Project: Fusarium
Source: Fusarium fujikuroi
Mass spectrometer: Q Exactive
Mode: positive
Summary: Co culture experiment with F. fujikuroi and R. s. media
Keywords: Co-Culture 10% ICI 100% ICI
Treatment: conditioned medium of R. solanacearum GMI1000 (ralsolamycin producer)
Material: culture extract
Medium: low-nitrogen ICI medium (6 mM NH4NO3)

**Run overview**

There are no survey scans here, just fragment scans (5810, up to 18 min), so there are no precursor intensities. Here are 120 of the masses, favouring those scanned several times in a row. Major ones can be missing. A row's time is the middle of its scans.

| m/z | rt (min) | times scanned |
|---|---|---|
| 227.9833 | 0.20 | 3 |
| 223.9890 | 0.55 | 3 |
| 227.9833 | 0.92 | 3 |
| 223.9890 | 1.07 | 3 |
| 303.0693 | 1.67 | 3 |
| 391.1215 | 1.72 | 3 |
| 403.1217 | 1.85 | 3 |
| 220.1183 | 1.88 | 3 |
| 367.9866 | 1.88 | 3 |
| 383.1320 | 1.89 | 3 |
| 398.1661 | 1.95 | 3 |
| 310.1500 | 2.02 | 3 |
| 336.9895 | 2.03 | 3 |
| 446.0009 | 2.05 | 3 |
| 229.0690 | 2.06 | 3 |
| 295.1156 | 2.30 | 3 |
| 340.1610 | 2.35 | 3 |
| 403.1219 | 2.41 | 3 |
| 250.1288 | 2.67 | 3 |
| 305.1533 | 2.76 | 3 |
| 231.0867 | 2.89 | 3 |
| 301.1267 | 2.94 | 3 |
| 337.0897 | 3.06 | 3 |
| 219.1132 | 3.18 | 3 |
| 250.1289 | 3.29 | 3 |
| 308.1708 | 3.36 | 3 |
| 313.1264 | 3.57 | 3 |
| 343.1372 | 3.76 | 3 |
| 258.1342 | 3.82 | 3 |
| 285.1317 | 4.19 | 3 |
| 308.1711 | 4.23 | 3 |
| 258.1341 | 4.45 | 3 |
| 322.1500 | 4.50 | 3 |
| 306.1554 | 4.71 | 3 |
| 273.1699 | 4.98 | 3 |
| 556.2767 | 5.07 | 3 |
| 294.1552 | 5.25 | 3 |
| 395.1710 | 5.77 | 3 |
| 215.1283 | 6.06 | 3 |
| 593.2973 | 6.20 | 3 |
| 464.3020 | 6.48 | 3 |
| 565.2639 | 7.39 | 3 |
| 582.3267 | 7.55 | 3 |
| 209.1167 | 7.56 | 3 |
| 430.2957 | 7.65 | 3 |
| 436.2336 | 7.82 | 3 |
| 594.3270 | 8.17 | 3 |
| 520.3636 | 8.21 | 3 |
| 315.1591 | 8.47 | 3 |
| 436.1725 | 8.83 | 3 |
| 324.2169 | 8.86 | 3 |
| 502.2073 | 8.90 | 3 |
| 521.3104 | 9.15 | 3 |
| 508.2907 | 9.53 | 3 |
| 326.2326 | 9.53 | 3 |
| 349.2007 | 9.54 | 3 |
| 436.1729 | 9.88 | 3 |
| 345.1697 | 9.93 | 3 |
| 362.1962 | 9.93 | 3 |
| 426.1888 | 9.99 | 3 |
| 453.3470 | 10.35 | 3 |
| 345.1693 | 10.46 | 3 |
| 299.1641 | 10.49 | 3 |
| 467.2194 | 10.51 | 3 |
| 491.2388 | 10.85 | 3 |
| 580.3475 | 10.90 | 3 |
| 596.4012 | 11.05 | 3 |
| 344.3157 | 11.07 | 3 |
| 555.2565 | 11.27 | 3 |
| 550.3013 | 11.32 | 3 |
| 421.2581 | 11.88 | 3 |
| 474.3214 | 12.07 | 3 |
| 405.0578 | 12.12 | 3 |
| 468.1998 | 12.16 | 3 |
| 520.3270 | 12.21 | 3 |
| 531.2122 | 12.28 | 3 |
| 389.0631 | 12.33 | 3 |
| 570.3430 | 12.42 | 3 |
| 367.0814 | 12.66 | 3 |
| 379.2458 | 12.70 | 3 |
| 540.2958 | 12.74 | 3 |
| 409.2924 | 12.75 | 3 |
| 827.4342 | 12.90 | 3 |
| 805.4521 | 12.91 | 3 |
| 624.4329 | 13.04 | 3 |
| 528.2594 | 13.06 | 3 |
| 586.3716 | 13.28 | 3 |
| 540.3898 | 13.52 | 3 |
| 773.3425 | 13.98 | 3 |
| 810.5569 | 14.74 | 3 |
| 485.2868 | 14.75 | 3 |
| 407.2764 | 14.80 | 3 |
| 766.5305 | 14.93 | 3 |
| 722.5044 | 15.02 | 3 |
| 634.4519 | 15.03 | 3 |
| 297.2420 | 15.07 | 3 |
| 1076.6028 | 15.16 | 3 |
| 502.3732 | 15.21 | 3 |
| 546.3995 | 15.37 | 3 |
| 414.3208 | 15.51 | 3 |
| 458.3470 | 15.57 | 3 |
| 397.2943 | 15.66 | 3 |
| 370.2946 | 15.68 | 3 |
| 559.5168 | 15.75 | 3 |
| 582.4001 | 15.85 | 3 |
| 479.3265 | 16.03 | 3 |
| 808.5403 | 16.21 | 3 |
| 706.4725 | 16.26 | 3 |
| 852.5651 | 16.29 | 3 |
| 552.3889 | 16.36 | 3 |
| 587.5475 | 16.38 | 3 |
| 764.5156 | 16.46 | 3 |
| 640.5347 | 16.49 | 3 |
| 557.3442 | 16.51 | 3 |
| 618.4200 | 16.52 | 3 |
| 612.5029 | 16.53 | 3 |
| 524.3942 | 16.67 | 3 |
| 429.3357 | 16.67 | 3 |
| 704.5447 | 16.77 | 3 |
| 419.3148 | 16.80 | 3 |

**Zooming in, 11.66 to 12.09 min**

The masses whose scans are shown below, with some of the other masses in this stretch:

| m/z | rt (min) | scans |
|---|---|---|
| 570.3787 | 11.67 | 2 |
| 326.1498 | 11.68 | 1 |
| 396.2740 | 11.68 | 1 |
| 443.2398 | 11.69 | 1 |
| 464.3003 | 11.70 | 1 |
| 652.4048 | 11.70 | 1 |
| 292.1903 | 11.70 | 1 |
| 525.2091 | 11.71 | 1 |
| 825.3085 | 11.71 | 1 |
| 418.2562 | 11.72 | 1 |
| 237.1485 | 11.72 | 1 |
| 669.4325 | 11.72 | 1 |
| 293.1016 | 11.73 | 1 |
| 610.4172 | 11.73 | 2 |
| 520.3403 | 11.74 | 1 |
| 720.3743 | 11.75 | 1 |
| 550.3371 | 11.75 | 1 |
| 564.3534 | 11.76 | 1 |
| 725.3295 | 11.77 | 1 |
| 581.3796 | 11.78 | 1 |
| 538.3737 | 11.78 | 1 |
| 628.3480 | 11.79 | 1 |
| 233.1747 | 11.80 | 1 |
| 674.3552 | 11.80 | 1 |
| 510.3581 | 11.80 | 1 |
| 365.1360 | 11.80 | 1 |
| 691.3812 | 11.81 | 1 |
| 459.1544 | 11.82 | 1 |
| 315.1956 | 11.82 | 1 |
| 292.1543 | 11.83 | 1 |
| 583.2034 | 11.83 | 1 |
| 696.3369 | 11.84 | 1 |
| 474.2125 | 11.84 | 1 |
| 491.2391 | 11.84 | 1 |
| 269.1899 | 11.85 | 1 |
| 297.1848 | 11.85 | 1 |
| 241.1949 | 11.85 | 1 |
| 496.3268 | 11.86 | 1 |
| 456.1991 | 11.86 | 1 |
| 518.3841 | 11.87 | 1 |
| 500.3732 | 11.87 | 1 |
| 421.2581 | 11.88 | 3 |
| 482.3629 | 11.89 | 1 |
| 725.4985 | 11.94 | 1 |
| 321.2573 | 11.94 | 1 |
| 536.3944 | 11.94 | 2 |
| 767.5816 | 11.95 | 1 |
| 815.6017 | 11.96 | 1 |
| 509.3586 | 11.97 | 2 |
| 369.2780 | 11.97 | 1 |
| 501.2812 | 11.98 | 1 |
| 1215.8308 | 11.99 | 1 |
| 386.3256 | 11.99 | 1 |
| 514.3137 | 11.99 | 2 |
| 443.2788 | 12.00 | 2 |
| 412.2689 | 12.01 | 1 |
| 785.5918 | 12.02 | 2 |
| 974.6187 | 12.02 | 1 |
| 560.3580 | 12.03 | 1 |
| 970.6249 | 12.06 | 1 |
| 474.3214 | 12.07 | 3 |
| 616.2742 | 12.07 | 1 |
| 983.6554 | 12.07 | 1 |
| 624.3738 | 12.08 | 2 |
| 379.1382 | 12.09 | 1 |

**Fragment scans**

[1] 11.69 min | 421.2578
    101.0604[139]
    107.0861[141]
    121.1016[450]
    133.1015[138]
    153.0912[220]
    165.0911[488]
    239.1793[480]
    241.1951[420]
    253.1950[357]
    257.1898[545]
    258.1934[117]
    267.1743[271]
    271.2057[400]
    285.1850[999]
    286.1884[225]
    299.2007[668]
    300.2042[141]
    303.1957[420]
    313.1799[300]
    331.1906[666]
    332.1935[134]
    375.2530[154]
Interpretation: Likely formula C24H36O6 ([M+H]+, ion C24H37O6+). Estimated probability 0.81.
Annotated peaks:
  101.0604 = C5H9O2+
  107.0861 = C8H11+
  121.1016 = C9H13+
  133.1015 = C10H13+
  153.0912 = C9H13O2+
  165.0911 = C10H13O2+
  239.1793 = C18H23+
  241.1951 = C18H25+
  253.1950 = C19H25+
  257.1898 = C18H25O+
  271.2057 = C19H27O+
  285.1850 = C19H25O2+
  299.2007 = C20H27O2+
  303.1957 = C19H27O3+
  331.1906 = C20H27O4+ (C4H10O2 lost)
  375.2530 = C23H35O4+ (CH2O2 lost)

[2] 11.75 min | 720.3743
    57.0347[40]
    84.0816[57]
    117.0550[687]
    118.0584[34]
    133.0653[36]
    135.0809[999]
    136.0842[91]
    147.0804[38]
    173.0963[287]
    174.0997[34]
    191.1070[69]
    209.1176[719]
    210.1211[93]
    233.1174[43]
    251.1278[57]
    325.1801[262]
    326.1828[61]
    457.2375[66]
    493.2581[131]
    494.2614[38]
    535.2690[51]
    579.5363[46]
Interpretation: Likely formula C41H50O10 ([M+NH4]+, ion C41H54NO10+). Estimated probability 0.94. Class: Benzene and substituted derivatives.
Annotated peaks:
  57.0347 = C3H5O+
  117.0550 = C5H9O3+
  173.0963 = C12H13O+
  191.1070 = C12H15O2+
  209.1176 = C12H17O3+
  233.1174 = C14H17O3+
  251.1278 = C14H19O4+
  325.1801 = C21H25O3+
  457.2375 = C30H33O4+
  493.2581 = C30H37O6+
  535.2690 = C32H39O7+
Candidates for C41H50O10 [M+NH4]+, with the chance of each:
  CC(=O)OCC(O)COc1ccc(C(C)(C)c2ccc(OCC(O)COc3ccc(C(C)(C)c4ccc(OCC(O)CO)cc4)cc3)cc2)cc1 (in silico) (0.13)
  other (0.87)

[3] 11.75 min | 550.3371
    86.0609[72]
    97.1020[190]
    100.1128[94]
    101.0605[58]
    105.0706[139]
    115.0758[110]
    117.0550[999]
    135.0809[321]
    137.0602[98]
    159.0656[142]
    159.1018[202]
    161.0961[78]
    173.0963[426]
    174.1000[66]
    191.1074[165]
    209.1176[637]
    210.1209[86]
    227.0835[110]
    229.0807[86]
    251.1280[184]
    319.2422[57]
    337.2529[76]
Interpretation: Tentative composition C30H48NO8+. Estimated probability 0.65.
Annotated peaks:
  97.1020 = C7H13+
  101.0605 = C5H9O2+
  105.0706 = C8H9+
  115.0758 = C6H11O2+
  117.0550 = C5H9O3+
  137.0602 = C8H9O2+
  159.0656 = C7H11O4+
  159.1018 = C8H15O3+
  161.0961 = C11H13O+
  173.0963 = C12H13O+
  191.1074 = C12H15O2+
  209.1176 = C12H17O3+
  251.1280 = C14H19O4+
  337.2529 = C24H33O+

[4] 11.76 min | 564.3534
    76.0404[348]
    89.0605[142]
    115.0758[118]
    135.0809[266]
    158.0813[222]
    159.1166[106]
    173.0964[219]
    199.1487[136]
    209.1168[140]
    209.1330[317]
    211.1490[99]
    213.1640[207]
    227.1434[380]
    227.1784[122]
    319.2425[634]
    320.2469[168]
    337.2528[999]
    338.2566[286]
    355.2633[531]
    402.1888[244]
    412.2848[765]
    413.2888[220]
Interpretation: Likely formula C31H49NO8 ([M+H]+, ion C31H50NO8+). Estimated probability 0.83.
Annotated peaks:
  76.0404 = C2H6NO2+
  115.0758 = C6H11O2+
  158.0813 = C7H12NO3+
  159.1166 = C12H15+
  173.0964 = C12H13O+
  199.1487 = C15H19+
  209.1168 = C12H17O3+
  209.1330 = C16H17+
  211.1490 = C16H19+
  213.1640 = C16H21+
  227.1434 = C16H19O+
  337.2528 = C24H33O+
  355.2633 = C24H35O2+
  412.2848 = C26H38NO3+
Candidates for C31H49NO8 [M+H]+, with the chance of each:
  CC(=O)CCC(=O)OC1CCC2(C)C(C1)CC(O)C1C2CC(O)C2(C)C(C(C)CCC(=O)NCC(=O)O)CCC12 (in silico) (0.12)
  CC(=O)CCC(=O)OC1CC2C(C(O)CC3CC(O)CCC32C)C2CCC(C(C)CCC(=O)NCC(=O)O)C12C (in silico) (0.03)
  other (0.85)

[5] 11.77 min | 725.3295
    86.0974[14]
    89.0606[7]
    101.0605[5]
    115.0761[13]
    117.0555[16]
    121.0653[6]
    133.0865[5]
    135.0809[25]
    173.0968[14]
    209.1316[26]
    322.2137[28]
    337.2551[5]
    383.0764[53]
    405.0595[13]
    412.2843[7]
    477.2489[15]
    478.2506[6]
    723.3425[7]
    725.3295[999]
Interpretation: Comes out with scan 2, and the two masses fit one molecule, C41H50O10, as [M+NH4]+ there and [M+Na]+ here. Without that clue: Small ions: 133.0865 C6H13O3+, 117.0555 C5H9O3+, 115.0761 C6H11O2+, 101.0605 C5H9O2+, 89.0606 C4H9O2+, 86.0974 C5H12N+. No confident formula. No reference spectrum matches.

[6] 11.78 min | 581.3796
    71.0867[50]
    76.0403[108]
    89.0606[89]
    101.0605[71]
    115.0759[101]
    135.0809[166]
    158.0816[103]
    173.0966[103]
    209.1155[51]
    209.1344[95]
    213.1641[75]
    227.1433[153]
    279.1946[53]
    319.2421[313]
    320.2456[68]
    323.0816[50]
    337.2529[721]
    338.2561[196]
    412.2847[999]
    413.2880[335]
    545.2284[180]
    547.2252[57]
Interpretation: Appears at about the same time as scan 4, and together they fit one molecule, C31H49NO8, as [M+H]+ there and [M+NH4]+ here. So this ion is probably C31H53N2O8+.
Annotated peaks:
  71.0867 = C5H11+
  76.0403 = C2H6NO2+
  101.0605 = C5H9O2+
  115.0759 = C6H11O2+
  158.0816 = C7H12NO3+
  173.0966 = C12H13O+
  213.1641 = C16H21+
  227.1433 = C16H19O+
  319.2421 = C24H31+
  412.2847 = C23H40O6+•

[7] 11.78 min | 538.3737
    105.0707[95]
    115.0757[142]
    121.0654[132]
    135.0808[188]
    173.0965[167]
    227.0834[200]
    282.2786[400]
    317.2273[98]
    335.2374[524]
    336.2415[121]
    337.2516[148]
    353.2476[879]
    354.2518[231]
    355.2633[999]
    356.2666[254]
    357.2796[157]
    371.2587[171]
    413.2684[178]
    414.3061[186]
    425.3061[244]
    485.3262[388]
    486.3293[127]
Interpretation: Tentative composition C30H52NO7+. This ion alone may not settle the call. Some main peaks are unassigned, so the spectrum may be mixed.

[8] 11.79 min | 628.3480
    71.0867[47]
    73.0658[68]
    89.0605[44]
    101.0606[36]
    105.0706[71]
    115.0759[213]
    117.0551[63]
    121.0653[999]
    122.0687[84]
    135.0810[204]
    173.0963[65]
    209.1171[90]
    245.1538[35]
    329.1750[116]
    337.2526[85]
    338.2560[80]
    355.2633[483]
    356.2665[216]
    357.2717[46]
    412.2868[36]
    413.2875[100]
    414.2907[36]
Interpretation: Small ions: 117.0551 C5H9O3+, 115.0759 C6H11O2+, 105.0706 C8H9+, 73.0658 C4H9O+. No confident formula. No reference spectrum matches.

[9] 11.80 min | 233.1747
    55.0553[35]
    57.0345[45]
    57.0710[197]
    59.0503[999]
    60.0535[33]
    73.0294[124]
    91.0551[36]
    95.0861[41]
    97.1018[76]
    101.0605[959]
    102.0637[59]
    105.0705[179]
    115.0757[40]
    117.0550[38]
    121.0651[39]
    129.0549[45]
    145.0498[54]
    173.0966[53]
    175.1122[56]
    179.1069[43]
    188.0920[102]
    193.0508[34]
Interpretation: Likely formula C12H24O4 ([M+H]+, ion C12H25O4+). Estimated probability 0.90.
Annotated peaks:
  57.0345 = C3H5O+
  57.0710 = C4H9+
  59.0503 = C3H7O+
  73.0294 = C3H5O2+
  95.0861 = C7H11+
  97.1018 = C7H13+
  101.0605 = C5H9O2+
  105.0705 = C8H9+

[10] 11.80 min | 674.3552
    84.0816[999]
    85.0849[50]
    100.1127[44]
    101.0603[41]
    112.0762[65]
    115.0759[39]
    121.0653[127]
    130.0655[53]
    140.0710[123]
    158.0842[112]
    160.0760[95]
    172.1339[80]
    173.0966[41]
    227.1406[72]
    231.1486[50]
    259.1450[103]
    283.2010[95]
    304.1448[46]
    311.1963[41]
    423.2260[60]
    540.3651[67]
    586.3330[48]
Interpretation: Likely formula C37H47N5O7 ([M+H]+, ion C37H48N5O7+). Estimated probability 0.93. Class: Carboxylic acids and derivatives.
Annotated peaks:
  84.0816 = C5H10N+
  100.1127 = C6H14N+
  101.0603 = C5H9O2+
  112.0762 = C6H10NO+
  130.0655 = C9H8N+
  140.0710 = C7H10NO2+
  158.0842 = C10H10N2+•
  160.0760 = C10H10NO+
  172.1339 = C9H18NO2+
  173.0966 = C12H13O+
  227.1406 = C11H19N2O3+
  259.1450 = C15H19N2O2+
  304.1448 = C19H18N3O+
  423.2260 = C20H31N4O6+
Candidates for C37H47N5O7 [M+H]+, with the chance of each:
  COn1cc(CC2NC(=O)C(CCCCCC(=O)C(C)O)NC(=O)C3CCCCN3C(=O)C(Cc3ccccc3)NC2=O)c2ccccc21 (in silico) (0.21)
  other (0.79)

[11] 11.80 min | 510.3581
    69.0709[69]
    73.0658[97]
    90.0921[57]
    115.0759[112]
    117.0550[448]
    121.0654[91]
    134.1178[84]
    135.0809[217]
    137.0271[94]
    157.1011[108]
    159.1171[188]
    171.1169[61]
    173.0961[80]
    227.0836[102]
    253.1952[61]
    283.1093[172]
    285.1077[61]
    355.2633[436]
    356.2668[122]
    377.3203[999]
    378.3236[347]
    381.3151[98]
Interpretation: Small ions: 171.1169 C13H15+, 159.1171 C12H15+, 157.1011 C12H13+, 134.1178 C6H16NO2+, 117.0550 C5H9O3+, 115.0759 C6H11O2+, 90.0921 C4H12NO+, 73.0658 C4H9O+, 69.0709 C5H9+. No confident formula. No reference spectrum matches.

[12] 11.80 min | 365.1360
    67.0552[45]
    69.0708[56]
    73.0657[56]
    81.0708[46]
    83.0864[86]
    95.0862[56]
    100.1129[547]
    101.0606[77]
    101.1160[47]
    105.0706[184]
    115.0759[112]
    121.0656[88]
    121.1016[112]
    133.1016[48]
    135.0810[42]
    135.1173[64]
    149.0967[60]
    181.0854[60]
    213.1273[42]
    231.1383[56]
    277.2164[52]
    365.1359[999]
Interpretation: Tentative composition C20H22NaO5+. This ion alone may not settle the call. Estimated probability 0.81.
Annotated peaks:
  67.0552 = C5H7+
  69.0708 = C5H9+
  73.0657 = C4H9O+
  81.0708 = C6H9+
  83.0864 = C6H11+
  95.0862 = C7H11+
  101.0606 = C5H9O2+
  105.0706 = C8H9+
  115.0759 = C6H11O2+
  121.1016 = C9H13+
  133.1016 = C10H13+
  135.1173 = C10H15+
  149.0967 = C10H13O+
  213.1273 = C15H17O+
  231.1383 = C15H19O2+
  365.1359 = precursor

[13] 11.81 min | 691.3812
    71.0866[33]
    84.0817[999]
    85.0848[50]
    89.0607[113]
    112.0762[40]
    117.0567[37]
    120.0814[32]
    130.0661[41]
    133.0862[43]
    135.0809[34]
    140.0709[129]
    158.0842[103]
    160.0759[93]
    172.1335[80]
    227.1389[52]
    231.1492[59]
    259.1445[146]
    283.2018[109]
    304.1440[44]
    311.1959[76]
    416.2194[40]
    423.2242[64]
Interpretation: Comes out with scan 10, and the two masses fit one molecule, C37H47N5O7, as [M+H]+ there and [M+NH4]+ here. That would make the ion C37H51N6O7+.
Annotated peaks:
  84.0817 = C5H10N+
  112.0762 = C6H10NO+
  130.0661 = C9H8N+
  140.0709 = C7H10NO2+
  158.0842 = C10H10N2+•
  160.0759 = C10H10NO+
  172.1335 = C9H18NO2+
  227.1389 = C11H19N2O3+
  231.1492 = C14H19N2O+
  259.1445 = C15H19N2O2+
  283.2018 = C15H27N2O3+
  416.2194 = C22H30N3O5+
  423.2242 = C20H31N4O6+

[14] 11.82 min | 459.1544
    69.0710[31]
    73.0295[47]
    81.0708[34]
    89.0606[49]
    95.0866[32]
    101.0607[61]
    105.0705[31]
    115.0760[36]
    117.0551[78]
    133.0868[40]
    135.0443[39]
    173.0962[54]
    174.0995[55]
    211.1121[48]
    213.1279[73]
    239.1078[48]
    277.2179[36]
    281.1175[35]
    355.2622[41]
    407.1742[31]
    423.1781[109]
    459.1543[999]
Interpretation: Mass differences fit HCl to 423.1781. Small ions: 133.0868 C6H13O3+, 117.0551 C5H9O3+, 115.0760 C6H11O2+, 105.0705 C8H9+, 101.0607 C5H9O2+, 95.0866 C7H11+, 89.0606 C4H9O2+, 81.0708 C6H9+, 73.0295 C3H5O2+, 69.0710 C5H9+. No confident formula. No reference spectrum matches.

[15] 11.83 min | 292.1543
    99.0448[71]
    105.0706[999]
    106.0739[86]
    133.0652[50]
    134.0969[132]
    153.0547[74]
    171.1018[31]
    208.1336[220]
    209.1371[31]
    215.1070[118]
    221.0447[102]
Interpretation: Ion formula C16H22NO4+; adduct and structure open. Estimated probability 1.00.
Annotated peaks:
  99.0448 = C5H7O2+
  105.0706 = C8H9+
  133.0652 = C9H9O+
  153.0547 = C8H9O3+
  208.1336 = C12H18NO2+ (C4H4O2 lost)
  215.1070 = C14H15O2+ (C2H7NO2 lost)

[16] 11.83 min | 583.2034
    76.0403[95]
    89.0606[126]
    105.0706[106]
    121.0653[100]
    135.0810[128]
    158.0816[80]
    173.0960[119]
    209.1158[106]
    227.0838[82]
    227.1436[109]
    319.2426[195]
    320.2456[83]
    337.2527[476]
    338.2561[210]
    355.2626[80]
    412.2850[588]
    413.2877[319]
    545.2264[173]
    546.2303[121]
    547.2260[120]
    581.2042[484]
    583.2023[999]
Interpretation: Small ions: 105.0706 C8H9+, 89.0606 C4H9O2+, 76.0403 C2H6NO2+. No confident formula. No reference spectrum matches.

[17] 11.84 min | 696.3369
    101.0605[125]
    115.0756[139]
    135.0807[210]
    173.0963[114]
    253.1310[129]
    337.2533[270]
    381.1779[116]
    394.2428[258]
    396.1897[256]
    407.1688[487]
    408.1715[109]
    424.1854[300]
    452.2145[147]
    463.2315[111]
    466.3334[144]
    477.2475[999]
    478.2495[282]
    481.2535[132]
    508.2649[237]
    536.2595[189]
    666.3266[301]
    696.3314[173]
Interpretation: Elutes with scan 10, and together they fit one molecule, C37H47N5O7, as [M+H]+ there and [M+Na]+ here. So this ion is probably C37H47N5NaO7+.
Annotated peaks:
  101.0605 = C5H9O2+
  115.0756 = C6H11O2+
  173.0963 = C12H13O+
  337.2533 = C24H33O+
  394.2428 = C17H33N5NaO4+
  407.1688 = C20H24N4NaO4+
  463.2315 = C24H32N4NaO4+
  466.3334 = C30H44NO3+
  477.2475 = C25H34N4NaO4+
  666.3266 = C36H45N5NaO6+ (CH2O lost)
  696.3314 = precursor

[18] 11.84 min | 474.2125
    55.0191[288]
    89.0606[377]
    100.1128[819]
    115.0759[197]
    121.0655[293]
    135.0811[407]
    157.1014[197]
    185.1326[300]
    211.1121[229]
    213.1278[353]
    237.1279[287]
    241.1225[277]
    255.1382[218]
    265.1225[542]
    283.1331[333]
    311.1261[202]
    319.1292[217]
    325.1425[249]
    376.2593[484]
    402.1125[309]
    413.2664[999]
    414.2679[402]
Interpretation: Likely formula C25H31NO8 ([M+H]+, ion C25H32NO8+). A better scan would help confirm this. Estimated probability 0.79.
Annotated peaks:
  89.0606 = C4H9O2+
  100.1128 = C6H14N+
  115.0759 = C6H11O2+
  157.1014 = C12H13+
  185.1326 = C14H17+
  211.1121 = C15H15O+
  213.1278 = C15H17O+
  237.1279 = C17H17O+
  241.1225 = C16H17O2+
  255.1382 = C17H19O2+
  265.1225 = C18H17O2+
  283.1331 = C18H19O3+

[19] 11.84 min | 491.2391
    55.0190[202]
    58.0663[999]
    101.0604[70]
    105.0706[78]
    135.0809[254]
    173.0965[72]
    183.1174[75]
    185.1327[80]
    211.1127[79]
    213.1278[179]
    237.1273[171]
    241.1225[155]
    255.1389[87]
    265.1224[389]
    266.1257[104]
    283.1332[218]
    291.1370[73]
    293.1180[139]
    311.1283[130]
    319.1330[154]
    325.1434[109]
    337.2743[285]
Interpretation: Tentative composition C25H35N2O8+. This ion alone may not settle the call. Estimated probability 0.77.
Annotated peaks:
  55.0190 = C3H3O+
  58.0663 = C3H8N+
  101.0604 = C5H9O2+
  105.0706 = C8H9+
  173.0965 = C12H13O+
  183.1174 = C14H15+
  185.1327 = C14H17+
  211.1127 = C15H15O+
  213.1278 = C15H17O+
  237.1273 = C17H17O+
  241.1225 = C16H17O2+
  255.1389 = C17H19O2+
  265.1224 = C18H17O2+
  283.1332 = C18H19O3+
  311.1283 = C19H19O4+
  325.1434 = C20H21O4+

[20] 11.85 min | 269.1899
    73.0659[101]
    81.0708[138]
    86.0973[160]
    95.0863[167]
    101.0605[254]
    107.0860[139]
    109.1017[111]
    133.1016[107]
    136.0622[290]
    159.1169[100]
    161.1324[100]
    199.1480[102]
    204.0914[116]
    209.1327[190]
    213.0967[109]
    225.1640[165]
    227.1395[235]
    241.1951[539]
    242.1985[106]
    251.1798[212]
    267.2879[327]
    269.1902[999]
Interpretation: Mass differences fit H2O to 251.1798, CO to 241.1951. Small ions: 161.1324 C12H17+, 159.1169 C12H15+, 133.1016 C10H13+, 109.1017 C8H13+, 107.0860 C8H11+, 95.0863 C7H11+, 81.0708 C6H9+, 73.0659 C4H9O+. No confident formula. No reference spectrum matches.

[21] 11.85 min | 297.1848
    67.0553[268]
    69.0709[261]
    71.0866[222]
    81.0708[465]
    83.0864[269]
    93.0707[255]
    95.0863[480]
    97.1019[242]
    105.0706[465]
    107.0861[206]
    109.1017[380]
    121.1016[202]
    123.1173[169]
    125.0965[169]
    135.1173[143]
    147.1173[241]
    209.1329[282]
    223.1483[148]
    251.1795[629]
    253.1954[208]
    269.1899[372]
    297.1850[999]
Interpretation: Ion formula C20H25O2+; adduct and structure open. Estimated probability 0.99.
Annotated peaks:
  67.0553 = C5H7+
  69.0709 = C5H9+
  71.0866 = C5H11+
  81.0708 = C6H9+
  83.0864 = C6H11+
  93.0707 = C7H9+
  95.0863 = C7H11+
  97.1019 = C7H13+
  105.0706 = C8H9+
  107.0861 = C8H11+
  109.1017 = C8H13+
  121.1016 = C9H13+
  123.1173 = C9H15+
  125.0965 = C8H13O+
  135.1173 = C10H15+
  147.1173 = C11H15+
  209.1329 = C16H17+ (C4H8O2 lost)
  223.1483 = C17H19+ (C3H6O2 lost)
  251.1795 = C19H23+ (CH2O2 lost)
  253.1954 = C19H25+ (CO2 lost)
  269.1899 = C19H25O+ (CO lost)
  297.1850 = precursor

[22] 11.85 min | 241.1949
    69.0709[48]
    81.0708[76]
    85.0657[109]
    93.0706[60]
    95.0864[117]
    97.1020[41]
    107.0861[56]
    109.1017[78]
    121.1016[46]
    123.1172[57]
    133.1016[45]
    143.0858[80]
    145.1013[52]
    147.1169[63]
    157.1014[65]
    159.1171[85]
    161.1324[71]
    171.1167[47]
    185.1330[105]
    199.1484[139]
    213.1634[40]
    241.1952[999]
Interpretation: Tentative composition C18H25+. Estimated probability 0.79.
Annotated peaks:
  69.0709 = C5H9+
  81.0708 = C6H9+
  93.0706 = C7H9+
  95.0864 = C7H11+
  97.1020 = C7H13+
  107.0861 = C8H11+
  109.1017 = C8H13+
  121.1016 = C9H13+
  123.1172 = C9H15+
  133.1016 = C10H13+
  143.0858 = C11H11+ (C7H14 lost)
  145.1013 = C11H13+ (C7H12 lost)
  147.1169 = C11H15+ (C7H10 lost)
  157.1014 = C12H13+ (C6H12 lost)
  159.1171 = C12H15+ (C6H10 lost)
  161.1324 = C12H17+ (C6H8 lost)
  171.1167 = C13H15+ (C5H10 lost)
  185.1330 = C14H17+ (C4H8 lost)
  199.1484 = C15H19+ (C3H6 lost)
  213.1634 = C16H21+ (C2H4 lost)
  241.1952 = precursor

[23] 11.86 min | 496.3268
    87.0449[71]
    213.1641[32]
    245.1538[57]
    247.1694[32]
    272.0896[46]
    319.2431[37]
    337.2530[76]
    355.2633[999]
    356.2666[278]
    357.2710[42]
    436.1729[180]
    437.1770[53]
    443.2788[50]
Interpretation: [M+NH4]+ of C27H42O7; a weak lead is CC(=O)C(=O)OC1CCC2(C)C(C1)CC(O)C1C2CC(O)C2(C)C(C(C)CCC(=O)O)CCC12 or something close to it. Estimated probability 0.51.
Annotated peaks:
  87.0449 = C4H7O2+
  245.1538 = C16H21O2+
  337.2530 = C24H33O+
  355.2633 = C24H35O2+
  443.2788 = C27H39O5+ (2 H2O + NH3 lost)
Candidates for C27H42O7 [M+NH4]+, with the chance of each:
  CC(=O)C(=O)OC1CCC2(C)C(C1)CC(O)C1C2CC(O)C2(C)C(C(C)CCC(=O)O)CCC12 (0.36)
  COC(=O)CCC(C)C1CCC2C3C(OC=O)CC4CC(O)CCC4(C)C3CC(OC=O)C12C (0.03)
  other (0.61)

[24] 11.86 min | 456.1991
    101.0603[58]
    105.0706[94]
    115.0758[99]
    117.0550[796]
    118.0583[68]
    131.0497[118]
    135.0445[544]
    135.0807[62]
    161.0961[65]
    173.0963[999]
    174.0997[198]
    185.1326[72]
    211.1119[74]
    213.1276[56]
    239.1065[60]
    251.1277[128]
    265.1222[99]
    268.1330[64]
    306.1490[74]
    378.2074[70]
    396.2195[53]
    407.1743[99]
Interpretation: Tentative composition C25H30NO7+. This ion alone may not settle the call. Estimated probability 0.52.
Annotated peaks:
  101.0603 = C5H9O2+
  105.0706 = C8H9+
  115.0758 = C6H11O2+
  117.0550 = C5H9O3+
  131.0497 = C9H7O+
  135.0445 = C8H7O2+
  161.0961 = C11H13O+
  173.0963 = C12H13O+
  185.1326 = C14H17+
  211.1119 = C15H15O+
  213.1276 = C15H17O+
  239.1065 = C16H15O2+
  251.1277 = C14H19O4+
  265.1222 = C18H17O2+
  268.1330 = C17H18NO2+
  306.1490 = C20H20NO2+
  378.2074 = C24H28NO3+ (CH2O4 lost)

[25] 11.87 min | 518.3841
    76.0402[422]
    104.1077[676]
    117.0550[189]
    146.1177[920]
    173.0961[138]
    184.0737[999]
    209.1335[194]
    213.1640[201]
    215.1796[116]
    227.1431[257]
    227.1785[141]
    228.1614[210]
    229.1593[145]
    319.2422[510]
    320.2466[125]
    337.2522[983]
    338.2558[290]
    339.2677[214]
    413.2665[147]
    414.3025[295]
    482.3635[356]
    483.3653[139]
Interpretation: Mass differences fit 2 H2O to 482.3635. Small ions: 117.0550 C5H9O3+, 104.1077 C5H14NO+, 76.0402 C2H6NO2+. No confident formula. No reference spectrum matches. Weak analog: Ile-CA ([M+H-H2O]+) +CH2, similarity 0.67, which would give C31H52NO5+.

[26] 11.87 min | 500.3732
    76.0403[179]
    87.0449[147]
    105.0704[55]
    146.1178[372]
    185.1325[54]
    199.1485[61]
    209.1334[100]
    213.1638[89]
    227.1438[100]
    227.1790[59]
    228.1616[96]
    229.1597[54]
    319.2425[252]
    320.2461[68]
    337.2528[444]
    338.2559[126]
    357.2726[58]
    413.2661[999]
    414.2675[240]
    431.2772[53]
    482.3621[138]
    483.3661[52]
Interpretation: Tentative composition C31H50NO4+.

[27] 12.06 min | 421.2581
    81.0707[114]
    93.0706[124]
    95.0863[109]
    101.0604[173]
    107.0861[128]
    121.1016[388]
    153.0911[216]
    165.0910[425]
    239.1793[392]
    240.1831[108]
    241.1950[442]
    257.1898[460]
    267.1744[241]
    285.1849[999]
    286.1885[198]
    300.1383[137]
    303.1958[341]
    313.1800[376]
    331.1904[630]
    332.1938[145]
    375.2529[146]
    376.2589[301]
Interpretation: Ion formula C24H37O6+; adduct and structure open. Estimated probability 0.99.
Annotated peaks:
  81.0707 = C6H9+
  93.0706 = C7H9+
  95.0863 = C7H11+
  101.0604 = C5H9O2+
  107.0861 = C8H11+
  121.1016 = C9H13+
  153.0911 = C9H13O2+
  165.0910 = C10H13O2+
  239.1793 = C18H23+
  241.1950 = C18H25+
  257.1898 = C18H25O+
  285.1849 = C19H25O2+
  303.1958 = C19H27O3+
  331.1904 = C20H27O4+ (C4H10O2 lost)
  375.2529 = C23H35O4+ (CH2O2 lost)

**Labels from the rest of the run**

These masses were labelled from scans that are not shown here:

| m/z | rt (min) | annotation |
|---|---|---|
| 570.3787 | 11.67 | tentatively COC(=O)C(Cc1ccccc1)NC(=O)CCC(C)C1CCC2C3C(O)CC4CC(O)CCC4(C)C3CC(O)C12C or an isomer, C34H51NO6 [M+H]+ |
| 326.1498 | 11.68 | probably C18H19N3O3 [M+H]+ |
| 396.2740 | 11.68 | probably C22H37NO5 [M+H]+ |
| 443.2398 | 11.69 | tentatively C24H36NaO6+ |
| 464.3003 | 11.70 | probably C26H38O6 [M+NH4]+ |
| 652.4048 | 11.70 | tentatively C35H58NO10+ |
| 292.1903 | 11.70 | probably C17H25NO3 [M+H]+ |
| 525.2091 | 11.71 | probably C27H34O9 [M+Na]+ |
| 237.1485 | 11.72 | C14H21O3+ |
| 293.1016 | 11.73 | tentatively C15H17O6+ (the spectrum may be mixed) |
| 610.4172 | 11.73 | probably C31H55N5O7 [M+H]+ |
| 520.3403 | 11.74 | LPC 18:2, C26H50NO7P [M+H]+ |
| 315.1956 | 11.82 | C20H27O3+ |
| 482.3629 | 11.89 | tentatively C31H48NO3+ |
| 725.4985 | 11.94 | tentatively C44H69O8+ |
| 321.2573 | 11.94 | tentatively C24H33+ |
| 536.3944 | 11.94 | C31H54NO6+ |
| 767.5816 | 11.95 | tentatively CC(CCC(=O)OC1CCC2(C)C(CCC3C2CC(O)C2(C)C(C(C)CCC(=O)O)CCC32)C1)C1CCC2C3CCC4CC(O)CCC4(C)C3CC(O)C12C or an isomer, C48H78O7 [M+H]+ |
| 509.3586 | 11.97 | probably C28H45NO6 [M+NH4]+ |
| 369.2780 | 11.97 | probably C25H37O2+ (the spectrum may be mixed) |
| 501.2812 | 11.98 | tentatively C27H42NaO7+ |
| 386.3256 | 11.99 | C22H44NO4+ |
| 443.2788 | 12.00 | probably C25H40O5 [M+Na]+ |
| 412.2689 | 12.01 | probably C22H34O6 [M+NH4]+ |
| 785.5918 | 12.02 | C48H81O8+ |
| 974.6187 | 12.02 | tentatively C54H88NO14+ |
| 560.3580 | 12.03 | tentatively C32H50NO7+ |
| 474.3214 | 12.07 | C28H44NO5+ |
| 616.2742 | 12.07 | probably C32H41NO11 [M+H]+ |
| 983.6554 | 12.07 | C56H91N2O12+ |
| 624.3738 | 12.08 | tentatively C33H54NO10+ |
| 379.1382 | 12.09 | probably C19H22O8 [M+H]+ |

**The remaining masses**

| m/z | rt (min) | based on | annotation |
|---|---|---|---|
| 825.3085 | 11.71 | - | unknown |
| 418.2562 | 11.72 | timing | probably [M+Na]+ of the molecule that gives 396.2740 (C22H37NO5) |
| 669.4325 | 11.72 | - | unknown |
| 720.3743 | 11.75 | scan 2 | probably C41H50O10 [M+NH4]+ |
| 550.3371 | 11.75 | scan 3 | tentatively C30H48NO8+ |
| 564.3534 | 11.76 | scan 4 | probably C31H49NO8 [M+H]+ |
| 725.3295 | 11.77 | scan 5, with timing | probably [M+Na]+ of the molecule that gives 720.3743 (C41H50O10) |
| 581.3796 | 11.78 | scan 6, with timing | probably [M+NH4]+ of the molecule that gives 564.3534 (C31H49NO8) |
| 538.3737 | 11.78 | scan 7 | tentatively C30H52NO7+ (the spectrum may be mixed) |
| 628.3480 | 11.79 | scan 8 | unknown |
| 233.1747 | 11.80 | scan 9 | probably C12H24O4 [M+H]+ |
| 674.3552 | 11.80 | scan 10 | probably C37H47N5O7 [M+H]+ |
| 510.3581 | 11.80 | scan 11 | unknown |
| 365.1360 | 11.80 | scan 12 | tentatively C20H22NaO5+ |
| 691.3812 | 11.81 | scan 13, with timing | probably [M+NH4]+ of the molecule that gives 674.3552 (C37H47N5O7) |
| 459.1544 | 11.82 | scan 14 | unknown |
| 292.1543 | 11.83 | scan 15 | C16H22NO4+ |
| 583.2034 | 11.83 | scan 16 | unknown |
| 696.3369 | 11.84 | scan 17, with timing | probably [M+Na]+ of the molecule that gives 674.3552 (C37H47N5O7) |
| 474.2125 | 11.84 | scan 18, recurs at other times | probably C25H31NO8 [M+H]+ (perhaps background, or a peak's tail) |
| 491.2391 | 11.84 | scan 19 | tentatively C25H35N2O8+ |
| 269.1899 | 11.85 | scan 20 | unknown |
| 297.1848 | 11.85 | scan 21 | C20H25O2+ |
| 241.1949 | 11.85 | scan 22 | tentatively C18H25+ |
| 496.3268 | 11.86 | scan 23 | tentatively CC(=O)C(=O)OC1CCC2(C)C(C1)CC(O)C1C2CC(O)C2(C)C(C(C)CCC(=O)O)CCC12 or an isomer, C27H42O7 [M+NH4]+ |
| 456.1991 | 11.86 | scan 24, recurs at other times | tentatively C25H30NO7+ (perhaps background, or a peak's tail) |
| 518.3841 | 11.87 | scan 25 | unknown |
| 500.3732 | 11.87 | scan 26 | tentatively C31H50NO4+ |
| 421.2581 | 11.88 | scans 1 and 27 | probably C24H36O6 [M+H]+ |
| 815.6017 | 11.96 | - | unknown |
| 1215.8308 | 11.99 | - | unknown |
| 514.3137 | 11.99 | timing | probably [M+Na]+ of the molecule that gives 509.3586 (C28H45NO6) |
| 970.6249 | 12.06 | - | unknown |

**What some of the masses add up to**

- At 11.68 min, 2 masses probably come from one molecule, C22H37NO5: 396.2740 [M+H]+ and 418.2562 [M+Na]+.
- At 11.75 min, 2 masses probably come from one molecule, C41H50O10: 720.3743 [M+NH4]+ and 725.3295 [M+Na]+.
- At 11.76 min, 2 masses probably come from one molecule, C31H49NO8: 564.3534 [M+H]+ and 581.3796 [M+NH4]+.
- At 11.80 min, 3 masses probably come from one molecule, C37H47N5O7: 674.3552 [M+H]+, 696.3369 [M+Na]+ and 691.3812 [M+NH4]+.
- At 11.97 min, 2 masses probably come from one molecule, C28H45NO6: 509.3586 [M+NH4]+ and 514.3137 [M+Na]+.